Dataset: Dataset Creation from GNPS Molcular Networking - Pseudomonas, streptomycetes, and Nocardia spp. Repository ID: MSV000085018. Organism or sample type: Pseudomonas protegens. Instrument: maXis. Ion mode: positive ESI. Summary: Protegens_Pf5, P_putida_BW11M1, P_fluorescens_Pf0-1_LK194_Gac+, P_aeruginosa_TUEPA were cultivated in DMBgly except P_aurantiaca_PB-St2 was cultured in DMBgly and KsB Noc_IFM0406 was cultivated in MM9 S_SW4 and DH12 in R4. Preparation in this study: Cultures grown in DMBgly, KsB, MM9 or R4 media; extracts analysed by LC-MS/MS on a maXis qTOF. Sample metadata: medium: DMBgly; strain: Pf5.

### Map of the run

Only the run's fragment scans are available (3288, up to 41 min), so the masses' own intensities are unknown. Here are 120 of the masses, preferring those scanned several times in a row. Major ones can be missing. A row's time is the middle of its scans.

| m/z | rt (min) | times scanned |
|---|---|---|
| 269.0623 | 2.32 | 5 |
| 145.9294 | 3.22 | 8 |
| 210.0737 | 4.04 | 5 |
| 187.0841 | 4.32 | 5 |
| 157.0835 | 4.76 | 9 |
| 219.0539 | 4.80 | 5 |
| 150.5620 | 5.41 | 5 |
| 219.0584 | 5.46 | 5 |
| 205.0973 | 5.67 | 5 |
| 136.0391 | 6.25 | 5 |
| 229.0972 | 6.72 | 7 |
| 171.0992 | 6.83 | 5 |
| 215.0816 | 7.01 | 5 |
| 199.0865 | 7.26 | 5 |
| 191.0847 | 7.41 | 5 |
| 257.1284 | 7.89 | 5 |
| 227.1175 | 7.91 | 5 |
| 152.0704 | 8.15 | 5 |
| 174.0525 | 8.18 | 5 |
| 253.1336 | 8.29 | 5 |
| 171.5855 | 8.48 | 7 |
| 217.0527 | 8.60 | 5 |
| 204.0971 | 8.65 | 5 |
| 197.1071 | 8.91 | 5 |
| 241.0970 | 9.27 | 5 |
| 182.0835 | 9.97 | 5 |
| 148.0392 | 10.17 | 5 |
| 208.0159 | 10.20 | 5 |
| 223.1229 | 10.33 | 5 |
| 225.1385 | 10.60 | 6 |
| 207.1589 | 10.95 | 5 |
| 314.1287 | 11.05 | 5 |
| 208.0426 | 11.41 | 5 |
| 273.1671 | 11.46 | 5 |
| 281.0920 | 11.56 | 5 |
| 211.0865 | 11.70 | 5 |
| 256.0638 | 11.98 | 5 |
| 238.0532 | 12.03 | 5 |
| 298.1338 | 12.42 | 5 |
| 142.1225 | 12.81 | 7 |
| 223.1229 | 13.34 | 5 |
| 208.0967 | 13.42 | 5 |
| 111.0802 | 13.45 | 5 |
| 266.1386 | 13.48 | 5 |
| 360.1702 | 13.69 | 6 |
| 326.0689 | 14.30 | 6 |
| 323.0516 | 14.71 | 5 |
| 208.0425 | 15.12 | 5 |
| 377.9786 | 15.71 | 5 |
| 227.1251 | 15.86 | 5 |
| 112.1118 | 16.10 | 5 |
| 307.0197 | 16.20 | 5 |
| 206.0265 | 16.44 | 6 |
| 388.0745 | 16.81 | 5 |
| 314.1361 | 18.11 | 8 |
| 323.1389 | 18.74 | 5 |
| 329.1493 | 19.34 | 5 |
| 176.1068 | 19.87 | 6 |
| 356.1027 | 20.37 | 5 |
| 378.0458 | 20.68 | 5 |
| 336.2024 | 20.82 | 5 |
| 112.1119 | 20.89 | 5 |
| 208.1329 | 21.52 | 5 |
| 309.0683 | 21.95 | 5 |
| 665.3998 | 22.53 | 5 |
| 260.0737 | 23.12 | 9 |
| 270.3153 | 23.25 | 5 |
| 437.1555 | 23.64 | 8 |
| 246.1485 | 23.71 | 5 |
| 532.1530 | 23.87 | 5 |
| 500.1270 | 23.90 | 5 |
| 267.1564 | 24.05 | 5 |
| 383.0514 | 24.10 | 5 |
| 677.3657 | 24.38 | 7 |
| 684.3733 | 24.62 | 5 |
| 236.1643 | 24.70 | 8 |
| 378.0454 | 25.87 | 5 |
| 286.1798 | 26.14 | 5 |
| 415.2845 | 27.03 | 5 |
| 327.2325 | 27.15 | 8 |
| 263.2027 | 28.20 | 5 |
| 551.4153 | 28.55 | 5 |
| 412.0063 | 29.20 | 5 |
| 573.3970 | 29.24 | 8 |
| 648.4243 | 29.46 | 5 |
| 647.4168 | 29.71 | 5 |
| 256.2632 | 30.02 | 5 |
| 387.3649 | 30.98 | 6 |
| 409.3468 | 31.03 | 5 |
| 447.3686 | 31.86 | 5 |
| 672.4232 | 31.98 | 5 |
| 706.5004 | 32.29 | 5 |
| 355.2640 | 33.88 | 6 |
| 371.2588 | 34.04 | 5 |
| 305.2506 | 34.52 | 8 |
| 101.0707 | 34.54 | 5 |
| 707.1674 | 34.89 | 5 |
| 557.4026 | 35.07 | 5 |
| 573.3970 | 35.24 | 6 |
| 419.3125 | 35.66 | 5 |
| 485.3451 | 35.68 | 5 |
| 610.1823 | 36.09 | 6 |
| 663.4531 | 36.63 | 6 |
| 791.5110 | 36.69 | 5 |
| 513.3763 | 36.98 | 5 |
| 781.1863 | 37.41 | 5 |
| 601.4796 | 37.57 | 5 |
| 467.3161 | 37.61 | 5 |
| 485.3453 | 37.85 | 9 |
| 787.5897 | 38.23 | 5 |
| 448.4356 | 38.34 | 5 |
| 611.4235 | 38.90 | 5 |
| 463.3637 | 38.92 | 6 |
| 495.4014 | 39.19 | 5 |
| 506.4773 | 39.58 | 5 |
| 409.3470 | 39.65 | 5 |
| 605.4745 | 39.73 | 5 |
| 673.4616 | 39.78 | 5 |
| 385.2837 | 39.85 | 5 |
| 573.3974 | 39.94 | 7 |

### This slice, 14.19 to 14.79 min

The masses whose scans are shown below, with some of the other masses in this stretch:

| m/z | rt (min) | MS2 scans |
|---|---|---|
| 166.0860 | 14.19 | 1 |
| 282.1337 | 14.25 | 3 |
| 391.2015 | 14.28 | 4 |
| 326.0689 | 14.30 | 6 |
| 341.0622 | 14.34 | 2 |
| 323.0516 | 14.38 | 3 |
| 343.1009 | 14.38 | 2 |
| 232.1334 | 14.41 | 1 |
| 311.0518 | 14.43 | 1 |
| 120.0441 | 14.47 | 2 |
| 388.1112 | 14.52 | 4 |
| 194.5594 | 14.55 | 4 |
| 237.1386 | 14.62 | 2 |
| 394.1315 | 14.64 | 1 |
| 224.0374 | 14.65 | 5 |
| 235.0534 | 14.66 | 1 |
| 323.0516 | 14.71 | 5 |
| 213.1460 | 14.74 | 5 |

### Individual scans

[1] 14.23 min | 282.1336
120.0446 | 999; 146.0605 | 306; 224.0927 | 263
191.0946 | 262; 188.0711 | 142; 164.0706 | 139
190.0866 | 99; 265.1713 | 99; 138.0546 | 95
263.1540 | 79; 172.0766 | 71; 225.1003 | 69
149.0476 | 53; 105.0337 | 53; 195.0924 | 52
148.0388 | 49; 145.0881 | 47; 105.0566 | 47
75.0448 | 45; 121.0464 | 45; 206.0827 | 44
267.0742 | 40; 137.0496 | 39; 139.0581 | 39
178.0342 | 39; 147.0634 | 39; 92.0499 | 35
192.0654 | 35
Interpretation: Formula candidates: C14H20NO5+ 0.61. If C14H20NO5+: fragments: 224.0927 C11H14NO4+, 188.0711 C11H10NO2+, 146.0605 C9H8NO+, 120.0446 C7H6NO+.

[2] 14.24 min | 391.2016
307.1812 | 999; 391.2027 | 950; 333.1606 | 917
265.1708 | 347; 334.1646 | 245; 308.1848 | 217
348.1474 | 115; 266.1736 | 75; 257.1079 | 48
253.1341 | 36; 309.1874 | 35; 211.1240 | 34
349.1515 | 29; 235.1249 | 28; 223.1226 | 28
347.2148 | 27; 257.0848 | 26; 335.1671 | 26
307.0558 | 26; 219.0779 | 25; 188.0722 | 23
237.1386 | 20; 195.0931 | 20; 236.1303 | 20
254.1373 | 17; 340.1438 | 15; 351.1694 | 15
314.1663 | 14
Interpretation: Formula candidates: C21H28FN2O4+ 0.32.

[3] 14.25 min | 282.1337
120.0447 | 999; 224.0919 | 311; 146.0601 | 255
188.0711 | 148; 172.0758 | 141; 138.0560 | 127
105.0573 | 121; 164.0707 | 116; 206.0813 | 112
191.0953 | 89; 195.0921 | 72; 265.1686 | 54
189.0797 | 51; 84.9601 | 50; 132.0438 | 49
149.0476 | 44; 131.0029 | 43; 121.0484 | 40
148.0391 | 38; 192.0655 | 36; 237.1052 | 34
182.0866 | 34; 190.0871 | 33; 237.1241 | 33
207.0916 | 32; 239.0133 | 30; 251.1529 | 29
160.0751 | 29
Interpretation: Formula candidates: C14H20NO5+ 0.74. The first would be C14H19NO5 as [M+H]+.

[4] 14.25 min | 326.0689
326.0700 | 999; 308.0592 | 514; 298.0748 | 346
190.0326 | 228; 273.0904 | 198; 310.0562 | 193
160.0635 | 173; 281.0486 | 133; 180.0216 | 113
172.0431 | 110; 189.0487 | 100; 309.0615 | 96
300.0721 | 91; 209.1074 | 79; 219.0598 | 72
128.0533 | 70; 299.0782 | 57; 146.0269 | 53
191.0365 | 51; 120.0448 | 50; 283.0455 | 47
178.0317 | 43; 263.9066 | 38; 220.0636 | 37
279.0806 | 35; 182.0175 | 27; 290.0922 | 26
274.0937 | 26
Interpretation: Ion C17H13ClN3O2+, likely [M+H]+ of C17H12ClN3O2; structure open. Class: Diazanaphthalenes.

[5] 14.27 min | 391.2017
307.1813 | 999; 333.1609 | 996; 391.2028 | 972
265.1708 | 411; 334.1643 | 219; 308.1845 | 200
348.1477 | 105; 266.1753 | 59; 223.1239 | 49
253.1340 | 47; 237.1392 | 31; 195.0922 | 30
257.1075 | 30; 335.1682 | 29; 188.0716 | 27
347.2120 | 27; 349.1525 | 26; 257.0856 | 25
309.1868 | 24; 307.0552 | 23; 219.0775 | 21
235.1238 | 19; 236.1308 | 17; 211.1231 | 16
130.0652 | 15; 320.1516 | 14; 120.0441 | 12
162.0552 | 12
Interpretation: Formula candidates: C24H27N2O3+ 0.30.

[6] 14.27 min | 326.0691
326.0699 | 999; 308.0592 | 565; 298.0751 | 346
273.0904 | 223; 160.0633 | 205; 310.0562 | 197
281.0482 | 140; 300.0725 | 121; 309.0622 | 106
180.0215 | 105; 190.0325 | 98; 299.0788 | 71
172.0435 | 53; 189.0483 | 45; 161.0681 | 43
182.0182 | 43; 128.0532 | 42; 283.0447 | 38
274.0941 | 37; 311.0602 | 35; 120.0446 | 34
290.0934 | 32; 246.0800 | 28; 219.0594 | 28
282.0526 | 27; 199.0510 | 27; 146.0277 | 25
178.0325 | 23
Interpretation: Ion C17H13ClN3O2+, likely [M+H]+ of C17H12ClN3O2; structure open.

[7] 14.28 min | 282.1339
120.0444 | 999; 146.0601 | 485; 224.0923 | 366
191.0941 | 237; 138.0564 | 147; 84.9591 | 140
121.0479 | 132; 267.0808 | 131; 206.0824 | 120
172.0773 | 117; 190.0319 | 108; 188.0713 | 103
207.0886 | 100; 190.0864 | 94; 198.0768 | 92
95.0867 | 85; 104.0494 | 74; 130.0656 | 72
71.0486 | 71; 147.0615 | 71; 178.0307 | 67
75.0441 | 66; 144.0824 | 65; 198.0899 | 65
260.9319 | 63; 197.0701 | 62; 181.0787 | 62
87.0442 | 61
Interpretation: Fragments with one fitting formula: 130.0656 C9H8N+, 104.0494 C7H6N+, 87.0442 C4H7O2+, 75.0441 C3H7O2+. Formula candidates: C14H20NO5+ 0.17.

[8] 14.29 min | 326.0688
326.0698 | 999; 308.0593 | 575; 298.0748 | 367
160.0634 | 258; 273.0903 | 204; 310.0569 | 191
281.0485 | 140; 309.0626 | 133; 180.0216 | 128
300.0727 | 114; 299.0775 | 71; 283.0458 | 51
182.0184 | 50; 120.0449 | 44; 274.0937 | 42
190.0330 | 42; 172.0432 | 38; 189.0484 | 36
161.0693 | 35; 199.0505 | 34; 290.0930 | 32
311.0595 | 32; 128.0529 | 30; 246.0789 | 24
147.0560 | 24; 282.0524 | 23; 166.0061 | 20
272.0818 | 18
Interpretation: Ion C17H13ClN3O2+, likely [M+H]+ of C17H12ClN3O2; structure open.

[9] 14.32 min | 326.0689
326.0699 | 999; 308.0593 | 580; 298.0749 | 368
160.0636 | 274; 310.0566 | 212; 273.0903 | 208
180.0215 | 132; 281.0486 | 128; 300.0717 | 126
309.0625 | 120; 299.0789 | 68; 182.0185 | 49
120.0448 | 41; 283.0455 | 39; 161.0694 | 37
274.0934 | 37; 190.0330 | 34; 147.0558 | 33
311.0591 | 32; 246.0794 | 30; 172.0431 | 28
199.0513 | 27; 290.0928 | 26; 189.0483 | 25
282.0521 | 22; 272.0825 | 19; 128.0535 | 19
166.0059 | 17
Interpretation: Assigned product ions: 308.0593 C17H11ClN3O+, 298.0749 C16H13ClN3O+. Ion C17H13ClN3O2+, likely [M+H]+ of C17H12ClN3O2; structure open.

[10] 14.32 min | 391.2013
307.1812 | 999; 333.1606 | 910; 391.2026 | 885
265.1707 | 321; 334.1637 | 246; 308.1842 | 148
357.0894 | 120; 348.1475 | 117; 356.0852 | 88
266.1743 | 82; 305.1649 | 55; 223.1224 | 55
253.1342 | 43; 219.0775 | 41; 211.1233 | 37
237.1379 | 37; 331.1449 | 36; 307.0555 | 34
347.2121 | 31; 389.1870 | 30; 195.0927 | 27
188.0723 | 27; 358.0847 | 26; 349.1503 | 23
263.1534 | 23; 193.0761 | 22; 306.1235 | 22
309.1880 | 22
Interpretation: Formula candidates: C24H27N2O3+ 0.39.

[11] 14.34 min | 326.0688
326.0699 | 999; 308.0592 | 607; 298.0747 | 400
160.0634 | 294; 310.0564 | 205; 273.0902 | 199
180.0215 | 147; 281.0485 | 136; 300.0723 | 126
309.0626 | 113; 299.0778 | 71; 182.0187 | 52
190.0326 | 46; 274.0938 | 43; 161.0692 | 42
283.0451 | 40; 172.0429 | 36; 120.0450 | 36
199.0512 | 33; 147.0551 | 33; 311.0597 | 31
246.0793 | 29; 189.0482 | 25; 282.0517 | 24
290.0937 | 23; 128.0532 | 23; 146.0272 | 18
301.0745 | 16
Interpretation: Fragments: 308.0592 C17H11ClN3O+, 298.0747 C16H13ClN3O+. Ion C17H13ClN3O2+, likely [M+H]+ of C17H12ClN3O2; structure open.

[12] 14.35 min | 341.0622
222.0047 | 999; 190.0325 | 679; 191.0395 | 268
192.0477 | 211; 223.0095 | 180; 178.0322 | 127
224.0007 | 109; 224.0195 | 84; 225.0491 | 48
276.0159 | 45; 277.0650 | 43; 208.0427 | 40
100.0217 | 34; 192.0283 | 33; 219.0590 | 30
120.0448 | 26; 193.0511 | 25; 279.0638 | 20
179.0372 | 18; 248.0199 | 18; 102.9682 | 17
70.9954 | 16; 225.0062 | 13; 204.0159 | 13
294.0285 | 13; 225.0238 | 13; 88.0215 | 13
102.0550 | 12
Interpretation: Assigned ions: 222.0047 C10H8NOS2+, 192.0477 C10H10NOS+, 190.0325 C10H8NOS+, 178.0322 C9H8NOS+. Ion C14H17N2O4S2+, likely [M+H]+ of C14H16N2O4S2; structure open. Class: Carboxylic acids and derivatives.

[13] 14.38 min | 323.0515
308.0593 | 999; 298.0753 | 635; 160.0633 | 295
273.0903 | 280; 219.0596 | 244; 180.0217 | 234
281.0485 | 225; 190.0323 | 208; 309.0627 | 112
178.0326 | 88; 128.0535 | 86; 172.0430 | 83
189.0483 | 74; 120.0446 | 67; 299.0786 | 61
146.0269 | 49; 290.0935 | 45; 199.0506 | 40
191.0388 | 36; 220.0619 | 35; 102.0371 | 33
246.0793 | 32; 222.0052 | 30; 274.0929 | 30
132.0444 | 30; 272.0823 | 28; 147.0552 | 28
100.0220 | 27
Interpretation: Composition C14H15N2O3S2+; not identified further. This scan alone may not settle the call. Some main peaks are unassigned, so the spectrum may be mixed.

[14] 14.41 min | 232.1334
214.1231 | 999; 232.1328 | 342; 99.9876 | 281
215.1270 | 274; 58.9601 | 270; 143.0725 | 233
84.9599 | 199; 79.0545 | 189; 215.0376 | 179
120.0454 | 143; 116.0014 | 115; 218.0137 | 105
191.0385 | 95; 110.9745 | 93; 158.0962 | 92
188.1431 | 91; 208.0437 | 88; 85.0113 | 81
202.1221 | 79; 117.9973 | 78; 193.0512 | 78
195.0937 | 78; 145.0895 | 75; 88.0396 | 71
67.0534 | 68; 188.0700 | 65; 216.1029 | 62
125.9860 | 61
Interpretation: Losses from the precursor: H2O to 214.1231. Fragments with one fitting formula: 158.0962 C11H12N+, 88.0396 C3H6NO2+, 79.0545 C6H7+. Formula candidates: C14H18NO2+ 0.91. The first would be C14H17NO2 as [M+H]+.

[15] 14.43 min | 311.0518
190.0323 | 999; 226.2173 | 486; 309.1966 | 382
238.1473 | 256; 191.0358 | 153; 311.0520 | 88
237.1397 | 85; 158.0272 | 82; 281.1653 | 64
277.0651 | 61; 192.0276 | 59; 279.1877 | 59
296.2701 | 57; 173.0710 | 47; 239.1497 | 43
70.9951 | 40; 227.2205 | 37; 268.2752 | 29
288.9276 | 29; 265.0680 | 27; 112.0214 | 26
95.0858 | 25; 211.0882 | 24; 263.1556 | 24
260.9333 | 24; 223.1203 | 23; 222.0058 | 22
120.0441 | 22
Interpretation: Composition C13H15N2O3S2+; not identified further. This scan alone may not settle the call. Some main peaks are unassigned, so the spectrum may be mixed.

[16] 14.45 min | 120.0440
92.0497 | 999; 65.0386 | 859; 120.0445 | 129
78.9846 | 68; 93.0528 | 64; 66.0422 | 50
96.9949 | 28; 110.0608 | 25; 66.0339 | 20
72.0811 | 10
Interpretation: Losses from the precursor: CO to 92.0497. Peaks explained: 92.0497 C6H6N+, 65.0386 C5H5+. Likely 2-Aminobenzoic acid, Nc1ccccc1C(=O)O or a close isomer (C7H7NO2, [M+H-H2O]+).
Structure candidates for C7H7NO2 [M+H-H2O]+, most likely first: 47% 2-Aminobenzoic acid, Nc1ccccc1C(=O)O; 53% not listed

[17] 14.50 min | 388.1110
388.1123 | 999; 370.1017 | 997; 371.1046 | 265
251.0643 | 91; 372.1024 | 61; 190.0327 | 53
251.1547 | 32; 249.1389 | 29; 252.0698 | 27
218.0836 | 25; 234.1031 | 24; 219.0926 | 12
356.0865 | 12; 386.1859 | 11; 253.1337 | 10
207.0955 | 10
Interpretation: Losses from the precursor: H2O to 370.1017. Formula candidates: C19H19FN3O3S+ 0.47; C22H18N3O2S+ 0.21.

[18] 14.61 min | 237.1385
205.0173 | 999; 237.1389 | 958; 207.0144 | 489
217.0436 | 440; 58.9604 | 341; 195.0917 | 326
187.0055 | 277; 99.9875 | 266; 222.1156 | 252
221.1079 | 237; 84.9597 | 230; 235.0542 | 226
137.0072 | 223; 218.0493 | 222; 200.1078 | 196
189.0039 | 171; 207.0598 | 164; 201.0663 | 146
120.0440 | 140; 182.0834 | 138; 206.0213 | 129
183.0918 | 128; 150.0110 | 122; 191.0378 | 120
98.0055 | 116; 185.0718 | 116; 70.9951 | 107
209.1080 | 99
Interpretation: Losses from the precursor: C3H6 to 195.0917.

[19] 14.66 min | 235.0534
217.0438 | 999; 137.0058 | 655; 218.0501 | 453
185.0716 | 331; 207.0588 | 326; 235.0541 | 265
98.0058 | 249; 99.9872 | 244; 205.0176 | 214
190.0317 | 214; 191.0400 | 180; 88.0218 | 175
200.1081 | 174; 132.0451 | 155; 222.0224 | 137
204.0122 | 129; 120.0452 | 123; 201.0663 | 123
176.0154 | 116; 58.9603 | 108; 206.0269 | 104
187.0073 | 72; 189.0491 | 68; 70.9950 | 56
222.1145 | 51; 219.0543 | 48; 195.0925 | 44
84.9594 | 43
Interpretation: Ion C11H11N2O2S+, likely [M+H]+ of C11H10N2O2S; structure open.

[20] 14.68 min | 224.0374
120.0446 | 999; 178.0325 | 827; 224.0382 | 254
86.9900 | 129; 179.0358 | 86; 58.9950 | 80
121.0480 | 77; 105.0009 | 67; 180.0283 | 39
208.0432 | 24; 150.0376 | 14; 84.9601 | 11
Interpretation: The precursor loses CH2O2 (formic acid (or H2O + CO)) to 178.0325. Level 2: Dihydroaeruginoic acid | C10H9NO3S | [M+H]+ | O=C(O)C1CSC(c2ccccc2O)=N1

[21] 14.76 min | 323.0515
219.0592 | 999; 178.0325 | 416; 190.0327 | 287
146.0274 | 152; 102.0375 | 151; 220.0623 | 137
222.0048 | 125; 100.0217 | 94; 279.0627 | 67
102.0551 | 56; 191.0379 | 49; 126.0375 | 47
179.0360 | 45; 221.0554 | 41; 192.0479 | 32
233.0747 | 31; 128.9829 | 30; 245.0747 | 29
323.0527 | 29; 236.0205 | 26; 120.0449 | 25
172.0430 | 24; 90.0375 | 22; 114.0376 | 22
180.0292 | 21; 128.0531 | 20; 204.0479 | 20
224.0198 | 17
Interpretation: Tentatively CN1C(C(=O)O)CSC1c1csc(-c2ccccc2O)n1 or a related isomer (C14H14N2O3S2, [M+H]+).
Structure candidates for C14H14N2O3S2 [M+H]+, most likely first: 50% CN1C(C(=O)O)CSC1c1csc(-c2ccccc2O)n1; 50% not listed

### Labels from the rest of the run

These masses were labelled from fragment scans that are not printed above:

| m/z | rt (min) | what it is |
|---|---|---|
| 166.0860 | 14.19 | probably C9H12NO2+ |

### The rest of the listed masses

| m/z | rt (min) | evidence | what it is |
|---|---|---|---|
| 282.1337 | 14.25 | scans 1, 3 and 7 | unassigned |
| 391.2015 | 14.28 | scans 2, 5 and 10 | unassigned |
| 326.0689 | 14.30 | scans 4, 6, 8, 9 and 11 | probably C17H12ClN3O2 [M+H]+ |
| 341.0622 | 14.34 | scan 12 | probably C14H16N2O4S2 [M+H]+ |
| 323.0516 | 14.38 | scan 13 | probably C14H15N2O3S2+ (the spectrum may be mixed) |
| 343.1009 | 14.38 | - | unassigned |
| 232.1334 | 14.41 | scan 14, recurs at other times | unassigned (perhaps background, or a peak's tail) |
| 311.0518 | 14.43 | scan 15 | probably C13H15N2O3S2+ (the spectrum may be mixed) |
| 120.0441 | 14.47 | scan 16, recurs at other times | likely 2-Aminobenzoic acid or an isomer, C7H7NO2 [M+H-H2O]+ (perhaps background, or a peak's tail) |
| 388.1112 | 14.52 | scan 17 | unassigned |
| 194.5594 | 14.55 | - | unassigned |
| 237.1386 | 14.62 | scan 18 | unassigned |
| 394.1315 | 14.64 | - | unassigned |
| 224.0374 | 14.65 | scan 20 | putatively Dihydroaeruginoic acid, C10H9NO3S [M+H]+ |
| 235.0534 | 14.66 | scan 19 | probably C11H10N2O2S [M+H]+ |
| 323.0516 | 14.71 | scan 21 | tentatively CN1C(C(=O)O)CSC1c1csc(-c2ccccc2O)n1 or an isomer, C14H14N2O3S2 [M+H]+ |
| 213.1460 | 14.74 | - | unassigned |